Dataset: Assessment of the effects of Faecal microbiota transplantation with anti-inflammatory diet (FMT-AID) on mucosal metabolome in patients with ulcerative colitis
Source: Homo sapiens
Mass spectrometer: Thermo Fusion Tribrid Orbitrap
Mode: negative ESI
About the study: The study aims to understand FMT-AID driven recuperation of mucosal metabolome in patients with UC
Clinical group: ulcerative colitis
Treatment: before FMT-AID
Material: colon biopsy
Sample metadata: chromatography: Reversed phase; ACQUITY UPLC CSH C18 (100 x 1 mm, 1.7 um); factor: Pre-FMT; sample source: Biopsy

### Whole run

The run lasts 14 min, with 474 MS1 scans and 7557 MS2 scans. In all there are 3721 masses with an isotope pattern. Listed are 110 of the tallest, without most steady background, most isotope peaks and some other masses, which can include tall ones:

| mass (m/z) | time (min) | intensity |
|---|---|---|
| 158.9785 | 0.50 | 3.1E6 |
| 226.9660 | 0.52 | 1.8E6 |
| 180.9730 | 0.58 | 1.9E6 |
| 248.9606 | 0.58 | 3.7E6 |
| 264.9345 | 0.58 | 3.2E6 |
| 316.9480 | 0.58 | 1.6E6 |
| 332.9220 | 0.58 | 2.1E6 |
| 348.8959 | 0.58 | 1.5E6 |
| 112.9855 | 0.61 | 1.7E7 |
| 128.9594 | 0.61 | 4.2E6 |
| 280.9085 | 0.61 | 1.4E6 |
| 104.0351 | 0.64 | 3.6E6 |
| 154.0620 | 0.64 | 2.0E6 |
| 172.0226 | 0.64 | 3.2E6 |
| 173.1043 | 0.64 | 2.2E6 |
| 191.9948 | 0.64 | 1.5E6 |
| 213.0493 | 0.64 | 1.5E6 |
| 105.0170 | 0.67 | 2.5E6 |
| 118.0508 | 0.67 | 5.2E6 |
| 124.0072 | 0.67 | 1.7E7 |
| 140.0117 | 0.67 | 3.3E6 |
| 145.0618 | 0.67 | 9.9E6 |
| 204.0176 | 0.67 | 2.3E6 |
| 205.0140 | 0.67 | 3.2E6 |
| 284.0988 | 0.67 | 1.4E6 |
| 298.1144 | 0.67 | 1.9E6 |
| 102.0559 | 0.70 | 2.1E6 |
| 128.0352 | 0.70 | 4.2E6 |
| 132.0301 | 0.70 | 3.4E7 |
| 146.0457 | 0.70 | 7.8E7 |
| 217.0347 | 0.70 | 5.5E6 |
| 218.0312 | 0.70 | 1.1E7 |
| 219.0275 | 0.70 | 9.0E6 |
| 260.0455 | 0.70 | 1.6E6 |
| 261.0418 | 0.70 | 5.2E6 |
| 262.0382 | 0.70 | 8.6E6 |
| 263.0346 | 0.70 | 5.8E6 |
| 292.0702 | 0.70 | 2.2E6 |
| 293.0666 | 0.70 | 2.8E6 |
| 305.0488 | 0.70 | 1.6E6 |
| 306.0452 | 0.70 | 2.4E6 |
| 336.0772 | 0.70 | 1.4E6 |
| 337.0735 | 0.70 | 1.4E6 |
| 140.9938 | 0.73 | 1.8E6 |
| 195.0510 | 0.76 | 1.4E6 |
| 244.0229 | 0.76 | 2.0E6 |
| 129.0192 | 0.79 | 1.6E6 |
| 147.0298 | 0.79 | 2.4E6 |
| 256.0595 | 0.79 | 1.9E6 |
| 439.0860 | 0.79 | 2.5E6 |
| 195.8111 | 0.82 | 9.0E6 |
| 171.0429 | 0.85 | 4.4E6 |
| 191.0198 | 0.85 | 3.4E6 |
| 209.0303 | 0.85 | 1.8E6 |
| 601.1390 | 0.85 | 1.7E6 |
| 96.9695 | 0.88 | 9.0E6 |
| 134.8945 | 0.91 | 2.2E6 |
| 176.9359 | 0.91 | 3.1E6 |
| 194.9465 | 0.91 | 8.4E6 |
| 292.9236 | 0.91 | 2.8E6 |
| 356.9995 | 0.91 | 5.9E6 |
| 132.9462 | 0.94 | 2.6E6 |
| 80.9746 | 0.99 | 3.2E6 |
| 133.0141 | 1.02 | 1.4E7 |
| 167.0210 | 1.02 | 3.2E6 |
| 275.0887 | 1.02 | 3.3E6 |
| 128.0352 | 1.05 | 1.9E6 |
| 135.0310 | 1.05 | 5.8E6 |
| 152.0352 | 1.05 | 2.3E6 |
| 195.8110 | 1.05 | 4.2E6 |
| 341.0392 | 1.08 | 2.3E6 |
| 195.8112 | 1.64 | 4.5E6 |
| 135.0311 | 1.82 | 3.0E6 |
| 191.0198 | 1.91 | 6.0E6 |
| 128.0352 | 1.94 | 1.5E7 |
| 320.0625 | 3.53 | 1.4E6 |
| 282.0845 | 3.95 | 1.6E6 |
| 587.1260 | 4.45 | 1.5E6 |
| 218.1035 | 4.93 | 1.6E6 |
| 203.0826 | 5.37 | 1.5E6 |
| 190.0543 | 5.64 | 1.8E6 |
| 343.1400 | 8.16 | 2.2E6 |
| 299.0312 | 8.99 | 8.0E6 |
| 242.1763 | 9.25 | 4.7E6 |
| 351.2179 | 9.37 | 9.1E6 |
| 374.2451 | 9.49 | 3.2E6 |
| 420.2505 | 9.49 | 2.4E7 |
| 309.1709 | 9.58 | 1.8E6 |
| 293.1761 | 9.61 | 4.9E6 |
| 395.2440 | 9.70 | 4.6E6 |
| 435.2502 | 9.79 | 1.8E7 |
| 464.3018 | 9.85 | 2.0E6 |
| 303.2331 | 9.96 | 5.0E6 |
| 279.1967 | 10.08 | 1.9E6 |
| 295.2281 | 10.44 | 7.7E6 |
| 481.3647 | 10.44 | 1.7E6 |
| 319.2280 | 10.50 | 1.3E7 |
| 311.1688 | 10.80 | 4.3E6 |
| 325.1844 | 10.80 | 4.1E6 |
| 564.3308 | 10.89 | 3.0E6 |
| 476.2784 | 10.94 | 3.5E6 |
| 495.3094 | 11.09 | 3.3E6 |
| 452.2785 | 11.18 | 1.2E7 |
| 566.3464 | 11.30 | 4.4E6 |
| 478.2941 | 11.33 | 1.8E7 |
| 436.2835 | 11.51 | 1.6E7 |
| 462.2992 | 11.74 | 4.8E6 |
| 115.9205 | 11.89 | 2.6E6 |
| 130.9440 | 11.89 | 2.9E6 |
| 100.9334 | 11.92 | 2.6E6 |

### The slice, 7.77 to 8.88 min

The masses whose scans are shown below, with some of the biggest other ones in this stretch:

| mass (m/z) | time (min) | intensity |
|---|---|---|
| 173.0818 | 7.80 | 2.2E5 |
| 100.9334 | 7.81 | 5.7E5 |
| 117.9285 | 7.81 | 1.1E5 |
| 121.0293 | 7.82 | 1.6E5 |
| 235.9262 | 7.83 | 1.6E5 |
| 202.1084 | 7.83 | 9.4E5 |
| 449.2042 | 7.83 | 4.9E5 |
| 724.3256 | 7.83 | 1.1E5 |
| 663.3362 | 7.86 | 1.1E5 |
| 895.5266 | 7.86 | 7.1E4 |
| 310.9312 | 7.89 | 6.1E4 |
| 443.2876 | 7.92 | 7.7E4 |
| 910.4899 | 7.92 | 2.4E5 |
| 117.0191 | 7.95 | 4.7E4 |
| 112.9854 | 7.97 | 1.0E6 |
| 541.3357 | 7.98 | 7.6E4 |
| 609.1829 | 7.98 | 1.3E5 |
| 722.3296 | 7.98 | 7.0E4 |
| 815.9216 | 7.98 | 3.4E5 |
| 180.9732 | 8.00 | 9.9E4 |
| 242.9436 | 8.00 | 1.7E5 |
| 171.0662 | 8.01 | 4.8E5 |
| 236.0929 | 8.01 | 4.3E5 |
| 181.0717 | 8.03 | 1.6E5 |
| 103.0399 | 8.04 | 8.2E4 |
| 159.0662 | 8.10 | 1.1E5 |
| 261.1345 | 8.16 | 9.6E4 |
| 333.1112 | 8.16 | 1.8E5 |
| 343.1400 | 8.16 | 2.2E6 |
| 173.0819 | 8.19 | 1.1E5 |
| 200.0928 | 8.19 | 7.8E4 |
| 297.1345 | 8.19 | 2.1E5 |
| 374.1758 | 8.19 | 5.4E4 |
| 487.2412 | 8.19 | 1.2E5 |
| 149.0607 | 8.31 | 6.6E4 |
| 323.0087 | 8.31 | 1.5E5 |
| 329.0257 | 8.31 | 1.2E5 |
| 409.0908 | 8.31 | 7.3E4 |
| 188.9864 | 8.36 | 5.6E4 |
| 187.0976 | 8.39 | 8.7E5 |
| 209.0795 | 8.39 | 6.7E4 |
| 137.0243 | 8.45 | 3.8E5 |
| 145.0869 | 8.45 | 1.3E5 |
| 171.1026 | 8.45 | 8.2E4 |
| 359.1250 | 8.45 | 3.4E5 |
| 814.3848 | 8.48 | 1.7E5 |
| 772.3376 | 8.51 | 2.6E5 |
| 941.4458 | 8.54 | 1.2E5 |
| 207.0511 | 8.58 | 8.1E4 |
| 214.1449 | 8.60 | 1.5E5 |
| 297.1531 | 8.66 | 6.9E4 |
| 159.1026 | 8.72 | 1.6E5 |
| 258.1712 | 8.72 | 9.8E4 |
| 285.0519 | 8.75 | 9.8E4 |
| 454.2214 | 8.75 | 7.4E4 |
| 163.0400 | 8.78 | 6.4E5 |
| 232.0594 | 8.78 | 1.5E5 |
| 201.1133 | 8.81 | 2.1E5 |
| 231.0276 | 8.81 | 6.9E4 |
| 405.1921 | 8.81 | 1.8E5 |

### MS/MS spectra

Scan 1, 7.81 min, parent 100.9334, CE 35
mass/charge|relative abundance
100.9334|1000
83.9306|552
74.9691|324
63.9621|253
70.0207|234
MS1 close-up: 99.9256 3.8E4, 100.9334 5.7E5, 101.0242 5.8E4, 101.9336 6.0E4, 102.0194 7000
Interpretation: Reads as inorganic or metal-containing ion. (p = 0.65)

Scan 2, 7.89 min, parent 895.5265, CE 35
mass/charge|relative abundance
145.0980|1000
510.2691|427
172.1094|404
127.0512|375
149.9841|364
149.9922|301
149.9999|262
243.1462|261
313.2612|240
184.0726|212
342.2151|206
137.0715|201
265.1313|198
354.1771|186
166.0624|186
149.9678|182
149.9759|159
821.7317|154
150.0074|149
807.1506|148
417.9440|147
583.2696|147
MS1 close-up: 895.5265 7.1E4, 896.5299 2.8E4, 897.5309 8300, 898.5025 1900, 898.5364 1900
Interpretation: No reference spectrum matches. No formula scored well.

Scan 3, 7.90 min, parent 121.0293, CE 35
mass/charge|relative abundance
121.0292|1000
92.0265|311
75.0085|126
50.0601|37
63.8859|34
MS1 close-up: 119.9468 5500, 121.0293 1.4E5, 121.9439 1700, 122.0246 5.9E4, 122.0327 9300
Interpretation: Best ion formula, uncertain: C7H5O2-. (p = 0.54).
Assigned peaks: 92.0265: C6H4O-•; 121.0292: precursor
Candidates for C7H6O2 [M-H]-, with the chance of each: 4-hydroxybenzaldehyde, O=Cc1ccc(O)cc1: 0.36; none of these: 0.64

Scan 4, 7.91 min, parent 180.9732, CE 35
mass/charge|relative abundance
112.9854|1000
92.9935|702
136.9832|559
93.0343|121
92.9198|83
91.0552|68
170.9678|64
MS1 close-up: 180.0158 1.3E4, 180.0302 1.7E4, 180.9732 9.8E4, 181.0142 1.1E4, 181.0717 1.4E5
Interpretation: [M-H+HCOONa]- of C2HF3O2; best candidate, uncertain: Trifluoroacetic acid, O=C(O)C(F)(F)F. Another ion of the same compound would help confirm this. (p = 0.67) The spectrum may be mixed.
Assigned peaks: 112.9854: C2F3O2- (CHNaO2 lost); 136.9832: C2HF3NaO2- (CO2 lost)

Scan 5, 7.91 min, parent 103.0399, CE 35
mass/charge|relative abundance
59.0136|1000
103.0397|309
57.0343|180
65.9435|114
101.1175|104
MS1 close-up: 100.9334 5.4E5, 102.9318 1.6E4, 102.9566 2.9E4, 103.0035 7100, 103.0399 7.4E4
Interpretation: Best ion formula, uncertain: C4H7O3-. (p = 0.78).
Assigned peaks: 57.0343: C3H5O- (CH2O2 lost); 59.0136: C2H3O2- (C2H4O lost); 103.0397: precursor

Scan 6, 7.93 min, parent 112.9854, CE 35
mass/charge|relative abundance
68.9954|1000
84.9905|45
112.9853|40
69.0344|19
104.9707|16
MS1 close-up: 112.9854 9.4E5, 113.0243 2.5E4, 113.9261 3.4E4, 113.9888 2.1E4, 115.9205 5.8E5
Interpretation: [M-H]- of C2HF3O2, probably Trifluoroacetic acid, O=C(O)C(F)(F)F. (p = 0.81). Likely class: Carboxylic acids and derivatives.
Assigned peaks: 68.9954: CF3- (CO2 lost); 84.9905: CF3O- (CO lost); 112.9853: precursor
Candidates for C2HF3O2 [M-H]-, with the chance of each: Trifluoroacetic acid, O=C(O)C(F)(F)F: 0.81; none of these: 0.19

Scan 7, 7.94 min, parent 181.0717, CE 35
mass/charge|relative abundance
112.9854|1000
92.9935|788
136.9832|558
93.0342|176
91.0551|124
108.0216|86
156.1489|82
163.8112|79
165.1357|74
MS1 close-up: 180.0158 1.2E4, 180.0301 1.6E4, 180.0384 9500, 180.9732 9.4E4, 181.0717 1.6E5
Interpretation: Best ion formula, uncertain: C6H13O6-. Much of the strong signal is not assigned to this ion.

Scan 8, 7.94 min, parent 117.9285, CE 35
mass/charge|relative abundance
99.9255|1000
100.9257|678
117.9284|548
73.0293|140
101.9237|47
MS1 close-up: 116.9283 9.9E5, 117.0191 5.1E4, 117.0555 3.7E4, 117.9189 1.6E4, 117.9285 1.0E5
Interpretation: Reads as inorganic or metal-containing ion. (p = 0.80)

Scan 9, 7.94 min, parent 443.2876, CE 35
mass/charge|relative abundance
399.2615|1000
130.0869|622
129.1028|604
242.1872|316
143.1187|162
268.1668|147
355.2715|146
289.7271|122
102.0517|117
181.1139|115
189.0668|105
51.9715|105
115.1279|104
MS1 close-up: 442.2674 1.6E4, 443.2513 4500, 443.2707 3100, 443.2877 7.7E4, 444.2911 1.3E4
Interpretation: Likely formula C21H40N4O6 ([M-H]-, ion C21H39N4O6-). (p = 0.97).
Assigned peaks: 129.1028: C6H13N2O-; 130.0869: C6H12NO2-; 143.1187: C7H15N2O-; 189.0668: C10H9N2O2-; 242.1872: C12H24N3O2-; 268.1668: C13H22N3O3-; 355.2715: C18H35N4O3- (C3H4O3 lost)

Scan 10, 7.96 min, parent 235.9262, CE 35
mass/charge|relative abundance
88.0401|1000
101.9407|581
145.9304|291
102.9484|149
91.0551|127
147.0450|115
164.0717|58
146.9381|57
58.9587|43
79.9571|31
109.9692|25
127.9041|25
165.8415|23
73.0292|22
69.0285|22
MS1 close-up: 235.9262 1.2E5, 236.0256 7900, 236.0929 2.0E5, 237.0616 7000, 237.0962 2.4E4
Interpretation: Reads as inorganic or metal-containing ion. (p = 0.80) The spectrum may be mixed.

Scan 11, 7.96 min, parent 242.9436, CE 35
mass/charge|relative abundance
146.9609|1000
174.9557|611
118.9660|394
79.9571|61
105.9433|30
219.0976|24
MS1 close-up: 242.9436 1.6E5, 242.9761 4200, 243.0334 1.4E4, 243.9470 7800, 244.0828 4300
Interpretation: Reads as inorganic or metal-containing ion. This scan alone may not settle the call. (p = 0.78)

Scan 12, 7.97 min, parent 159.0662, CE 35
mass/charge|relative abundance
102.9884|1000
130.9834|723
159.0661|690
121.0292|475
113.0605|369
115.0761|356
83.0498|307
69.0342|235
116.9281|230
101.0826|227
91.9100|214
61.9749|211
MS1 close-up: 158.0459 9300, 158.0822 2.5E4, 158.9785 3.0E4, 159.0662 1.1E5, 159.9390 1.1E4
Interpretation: Best ion formula, uncertain: C7H11O4-. Much of the strong signal is not assigned to this ion.

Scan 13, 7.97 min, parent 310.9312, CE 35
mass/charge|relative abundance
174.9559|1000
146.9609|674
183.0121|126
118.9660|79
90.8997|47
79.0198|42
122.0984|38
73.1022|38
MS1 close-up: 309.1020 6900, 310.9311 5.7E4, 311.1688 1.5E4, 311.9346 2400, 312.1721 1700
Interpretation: Reads as inorganic or metal-containing ion. (p = 0.80)

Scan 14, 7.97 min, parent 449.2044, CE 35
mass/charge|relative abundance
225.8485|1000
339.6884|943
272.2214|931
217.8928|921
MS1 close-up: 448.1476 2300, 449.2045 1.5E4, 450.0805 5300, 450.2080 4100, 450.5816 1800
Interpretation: Composition C21H29N4O7-; not identified further. This scan alone may not settle the call. Much of the strong signal is not assigned to this ion.

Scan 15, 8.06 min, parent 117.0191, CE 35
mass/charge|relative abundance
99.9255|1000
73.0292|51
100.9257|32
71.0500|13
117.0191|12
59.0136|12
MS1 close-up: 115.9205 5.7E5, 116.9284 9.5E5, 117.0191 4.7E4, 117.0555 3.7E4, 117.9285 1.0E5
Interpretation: Composition C4H5O4-; not identified further. Much of the strong signal is not assigned to this ion. The spectrum may be mixed.

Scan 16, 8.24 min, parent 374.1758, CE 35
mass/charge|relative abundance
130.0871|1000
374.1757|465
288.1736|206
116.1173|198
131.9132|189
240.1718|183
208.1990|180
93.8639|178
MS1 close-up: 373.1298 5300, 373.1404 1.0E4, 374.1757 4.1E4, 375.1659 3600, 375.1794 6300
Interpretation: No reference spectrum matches. Candidate ion formulas, none certain: C16H28N3O5S- 0.10. Precursor loses C3H2O3 to 288.1736.

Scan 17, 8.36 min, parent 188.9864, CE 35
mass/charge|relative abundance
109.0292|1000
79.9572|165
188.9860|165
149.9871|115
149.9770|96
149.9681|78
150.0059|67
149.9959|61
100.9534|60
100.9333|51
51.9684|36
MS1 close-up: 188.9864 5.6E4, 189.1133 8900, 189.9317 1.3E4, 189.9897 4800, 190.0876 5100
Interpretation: Likely formula C6H6O5S ([M-H]-, ion C6H5O5S-). (p = 0.89).
Assigned peaks: 109.0292: C6H5O2- (SO3 lost); 188.9860: precursor

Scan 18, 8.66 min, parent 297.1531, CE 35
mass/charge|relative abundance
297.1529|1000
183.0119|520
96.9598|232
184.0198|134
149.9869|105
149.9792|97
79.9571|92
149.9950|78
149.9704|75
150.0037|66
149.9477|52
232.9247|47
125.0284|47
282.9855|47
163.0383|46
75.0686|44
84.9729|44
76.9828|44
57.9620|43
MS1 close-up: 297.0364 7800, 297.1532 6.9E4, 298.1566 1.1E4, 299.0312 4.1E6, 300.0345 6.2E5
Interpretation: Likely formula C16H26O3S ([M-H]-, ion C16H25O3S-). (p = 0.94).
Assigned peaks: 125.0284: C3H9O3S-; 183.0119: C8H7O3S-; 184.0198: C8H8O3S-•; 297.1529: precursor
Candidates for C16H26O3S [M-H]-, with the chance of each: 4-decan-2-ylbenzenesulfonic acid, CCCCCCCCC(C)c1ccc(S(=O)(=O)O)cc1: 0.07; 4-decan-3-ylbenzenesulfonic acid, CCCCCCCC(CC)c1ccc(S(=O)(=O)O)cc1: 0.05; C10-LAS, CCCCCCC(CCC)c1ccc(S(=O)(=O)O)cc1: 0.04; 4-decan-5-ylbenzenesulfonic acid, CCCCCC(CCCC)c1ccc(S(=O)(=O)O)cc1: 0.04; 4-decylbenzenesulfonic acid, CCCCCCCCCCc1ccc(S(=O)(=O)O)cc1: 0.03; none of these: 0.77

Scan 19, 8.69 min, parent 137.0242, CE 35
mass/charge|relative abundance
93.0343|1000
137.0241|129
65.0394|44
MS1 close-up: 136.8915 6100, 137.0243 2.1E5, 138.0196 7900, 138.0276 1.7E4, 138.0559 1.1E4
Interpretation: Likely formula C7H6O3 ([M-H]-, ion C7H5O3-). (p = 0.91).
Assigned peaks: 65.0394: C5H5- (C2O3 lost); 93.0343: C6H5O- (CO2 lost); 137.0241: precursor
Candidates for C7H6O3 [M-H]-, with the chance of each: Salicylic acid, O=C(O)c1ccccc1O: 0.39; 4-Hydroxybenzoic acid, O=C(O)c1ccc(O)cc1: 0.13; 5-oxocyclohexa-1,3-diene-1-carboxylic acid, O=C1C=CC=C(C(=O)O)C1: 0.04; none of these: 0.44

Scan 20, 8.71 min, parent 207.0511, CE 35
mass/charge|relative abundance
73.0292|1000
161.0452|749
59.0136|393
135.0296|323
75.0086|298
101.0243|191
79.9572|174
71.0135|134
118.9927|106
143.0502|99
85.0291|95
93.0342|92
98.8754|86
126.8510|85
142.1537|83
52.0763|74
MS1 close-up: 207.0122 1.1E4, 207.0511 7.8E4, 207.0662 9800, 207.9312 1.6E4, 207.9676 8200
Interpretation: Composition C7H11O7-; not identified further. (p = 1.00).
Assigned peaks: 59.0136: C2H3O2-; 71.0135: C3H3O2-; 73.0292: C3H5O2-; 75.0086: C2H3O3-; 85.0291: C4H5O2-; 93.0342: C6H5O-; 101.0243: C4H5O3-; 135.0296: C4H7O5- (C3H4O2 lost); 161.0452: C6H9O5- (CH2O2 lost)

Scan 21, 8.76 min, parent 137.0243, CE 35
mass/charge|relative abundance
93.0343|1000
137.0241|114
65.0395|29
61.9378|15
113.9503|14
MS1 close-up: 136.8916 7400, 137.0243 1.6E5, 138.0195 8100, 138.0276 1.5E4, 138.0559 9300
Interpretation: Likely formula C7H6O3 ([M-H]-, ion C7H5O3-). (p = 0.98).
Assigned peaks: 93.0343: C6H5O- (CO2 lost); 137.0241: precursor
Candidates for C7H6O3 [M-H]-, with the chance of each: Salicylic acid, O=C(O)c1ccccc1O: 0.41; 4-Hydroxybenzoic acid, O=C(O)c1ccc(O)cc1: 0.10; 3-(furan-3-yl)prop-2-enoic acid, O=C(O)C=Cc1ccoc1: 0.04; none of these: 0.45

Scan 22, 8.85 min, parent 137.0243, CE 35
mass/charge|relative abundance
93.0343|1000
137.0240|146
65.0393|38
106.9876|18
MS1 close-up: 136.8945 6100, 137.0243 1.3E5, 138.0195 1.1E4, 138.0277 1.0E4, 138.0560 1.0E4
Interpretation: Likely formula C7H6O3 ([M-H]-, ion C7H5O3-). (p = 0.91).
Assigned peaks: 93.0343: C6H5O- (CO2 lost); 137.0240: precursor
Candidates for C7H6O3 [M-H]-, with the chance of each: Salicylic acid, O=C(O)c1ccccc1O: 0.36; 7-oxabicyclo[4.1.0]hepta-2,4-diene-2-carboxylic acid, O=C(O)C1=CC=CC2OC12: 0.09; 4-Hydroxybenzoic acid, O=C(O)c1ccc(O)cc1: 0.08; none of these: 0.47

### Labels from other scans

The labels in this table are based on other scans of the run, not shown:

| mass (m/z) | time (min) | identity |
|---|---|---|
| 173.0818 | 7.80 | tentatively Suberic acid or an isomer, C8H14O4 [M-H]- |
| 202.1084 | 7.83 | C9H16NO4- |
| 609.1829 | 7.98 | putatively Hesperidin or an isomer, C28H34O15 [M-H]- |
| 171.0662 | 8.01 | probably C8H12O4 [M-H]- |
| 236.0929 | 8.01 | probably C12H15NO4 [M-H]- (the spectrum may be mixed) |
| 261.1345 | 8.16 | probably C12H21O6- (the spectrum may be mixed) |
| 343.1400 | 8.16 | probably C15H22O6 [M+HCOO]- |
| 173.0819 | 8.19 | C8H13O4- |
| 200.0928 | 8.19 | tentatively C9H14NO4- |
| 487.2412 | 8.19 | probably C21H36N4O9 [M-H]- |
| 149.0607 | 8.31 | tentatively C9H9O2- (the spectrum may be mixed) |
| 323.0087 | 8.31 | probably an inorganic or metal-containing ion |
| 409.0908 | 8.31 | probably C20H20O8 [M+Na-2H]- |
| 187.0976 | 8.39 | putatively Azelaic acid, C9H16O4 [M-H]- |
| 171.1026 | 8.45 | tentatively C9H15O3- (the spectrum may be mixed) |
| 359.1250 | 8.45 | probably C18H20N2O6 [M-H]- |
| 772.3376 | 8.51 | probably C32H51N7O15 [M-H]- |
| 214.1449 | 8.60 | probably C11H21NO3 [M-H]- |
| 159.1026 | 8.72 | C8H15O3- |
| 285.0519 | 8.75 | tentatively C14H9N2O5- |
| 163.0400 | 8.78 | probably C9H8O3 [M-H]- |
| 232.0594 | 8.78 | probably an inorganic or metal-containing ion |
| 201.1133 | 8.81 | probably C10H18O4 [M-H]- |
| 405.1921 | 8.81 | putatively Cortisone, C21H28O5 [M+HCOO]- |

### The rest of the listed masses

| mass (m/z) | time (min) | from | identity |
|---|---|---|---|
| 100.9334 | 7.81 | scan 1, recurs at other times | probably an inorganic or metal-containing ion (perhaps background, or a peak's tail) |
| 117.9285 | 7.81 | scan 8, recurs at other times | probably an inorganic or metal-containing ion (perhaps background, or a peak's tail) |
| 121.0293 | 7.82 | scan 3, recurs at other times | tentatively C7H5O2- (perhaps background, or a peak's tail) |
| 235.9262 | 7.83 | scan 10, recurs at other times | probably an inorganic or metal-containing ion (perhaps background, or a peak's tail) |
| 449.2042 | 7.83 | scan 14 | probably C21H29N4O7- (the spectrum may be mixed) |
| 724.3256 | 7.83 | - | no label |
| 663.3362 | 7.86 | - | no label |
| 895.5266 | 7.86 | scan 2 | no label |
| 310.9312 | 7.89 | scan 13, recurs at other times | probably an inorganic or metal-containing ion (perhaps background, or a peak's tail) |
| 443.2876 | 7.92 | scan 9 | probably C21H40N4O6 [M-H]- |
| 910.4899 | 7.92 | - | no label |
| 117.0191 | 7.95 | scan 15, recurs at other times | probably C4H5O4- (the spectrum may be mixed) (perhaps background, or a peak's tail) |
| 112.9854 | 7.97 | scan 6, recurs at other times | likely Trifluoroacetic acid, C2HF3O2 [M-H]-, usually a lab contaminant (perhaps background, or a peak's tail) |
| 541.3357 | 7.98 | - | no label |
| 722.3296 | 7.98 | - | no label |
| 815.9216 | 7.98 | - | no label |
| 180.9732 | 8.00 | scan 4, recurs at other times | tentatively Trifluoroacetic acid, C2HF3O2 [M-H+HCOONa]- (the spectrum may be mixed), usually a lab contaminant (perhaps background, or a peak's tail) |
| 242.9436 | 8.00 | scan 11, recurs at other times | probably an inorganic or metal-containing ion (perhaps background, or a peak's tail) |
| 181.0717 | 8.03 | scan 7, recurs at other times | tentatively C6H13O6- (the spectrum may be mixed) (perhaps background, or a peak's tail) |
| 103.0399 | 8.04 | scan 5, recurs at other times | tentatively C4H7O3- (perhaps background, or a peak's tail) |
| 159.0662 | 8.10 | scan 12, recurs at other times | tentatively C7H11O4- (the spectrum may be mixed) (perhaps background, or a peak's tail) |
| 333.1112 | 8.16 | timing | probably [M+Cl]- of the molecule that gives 343.1400 (C15H22O6) |
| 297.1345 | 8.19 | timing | probably [M-H]- of the molecule that gives 343.1400 (C15H22O6) |
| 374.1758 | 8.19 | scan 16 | no label |
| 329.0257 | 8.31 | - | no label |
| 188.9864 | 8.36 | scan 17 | probably C6H6O5S [M-H]- |
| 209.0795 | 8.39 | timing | probably [M+Na-2H]- of the molecule that gives 187.0976 (putatively Azelaic acid) |
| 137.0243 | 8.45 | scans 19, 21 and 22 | probably C7H6O3 [M-H]- |
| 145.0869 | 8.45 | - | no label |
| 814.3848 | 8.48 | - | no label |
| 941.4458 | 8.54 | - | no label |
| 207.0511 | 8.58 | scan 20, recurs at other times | C7H11O7- (perhaps background, or a peak's tail) |
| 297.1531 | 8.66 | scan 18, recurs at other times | probably C16H26O3S [M-H]- (perhaps background, or a peak's tail) |
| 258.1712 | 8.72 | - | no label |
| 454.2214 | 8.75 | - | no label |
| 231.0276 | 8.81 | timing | probably [M-H+HCOONa]- of the molecule that gives 163.0400 (C9H8O3) |

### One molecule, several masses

- At 8.16 min, 3 masses probably come from one molecule, C15H22O6: 343.1400 [M+HCOO]-, 297.1345 [M-H]- and 333.1112 [M+Cl]-.
- At 8.39 min, 2 masses probably come from one molecule, putatively Azelaic acid (C9H16O4): 187.0976 [M-H]- and 209.0795 [M+Na-2H]-.
- At 8.78 min, 2 masses probably come from one molecule, C9H8O3: 163.0400 [M-H]- and 231.0276 [M-H+HCOONa]-.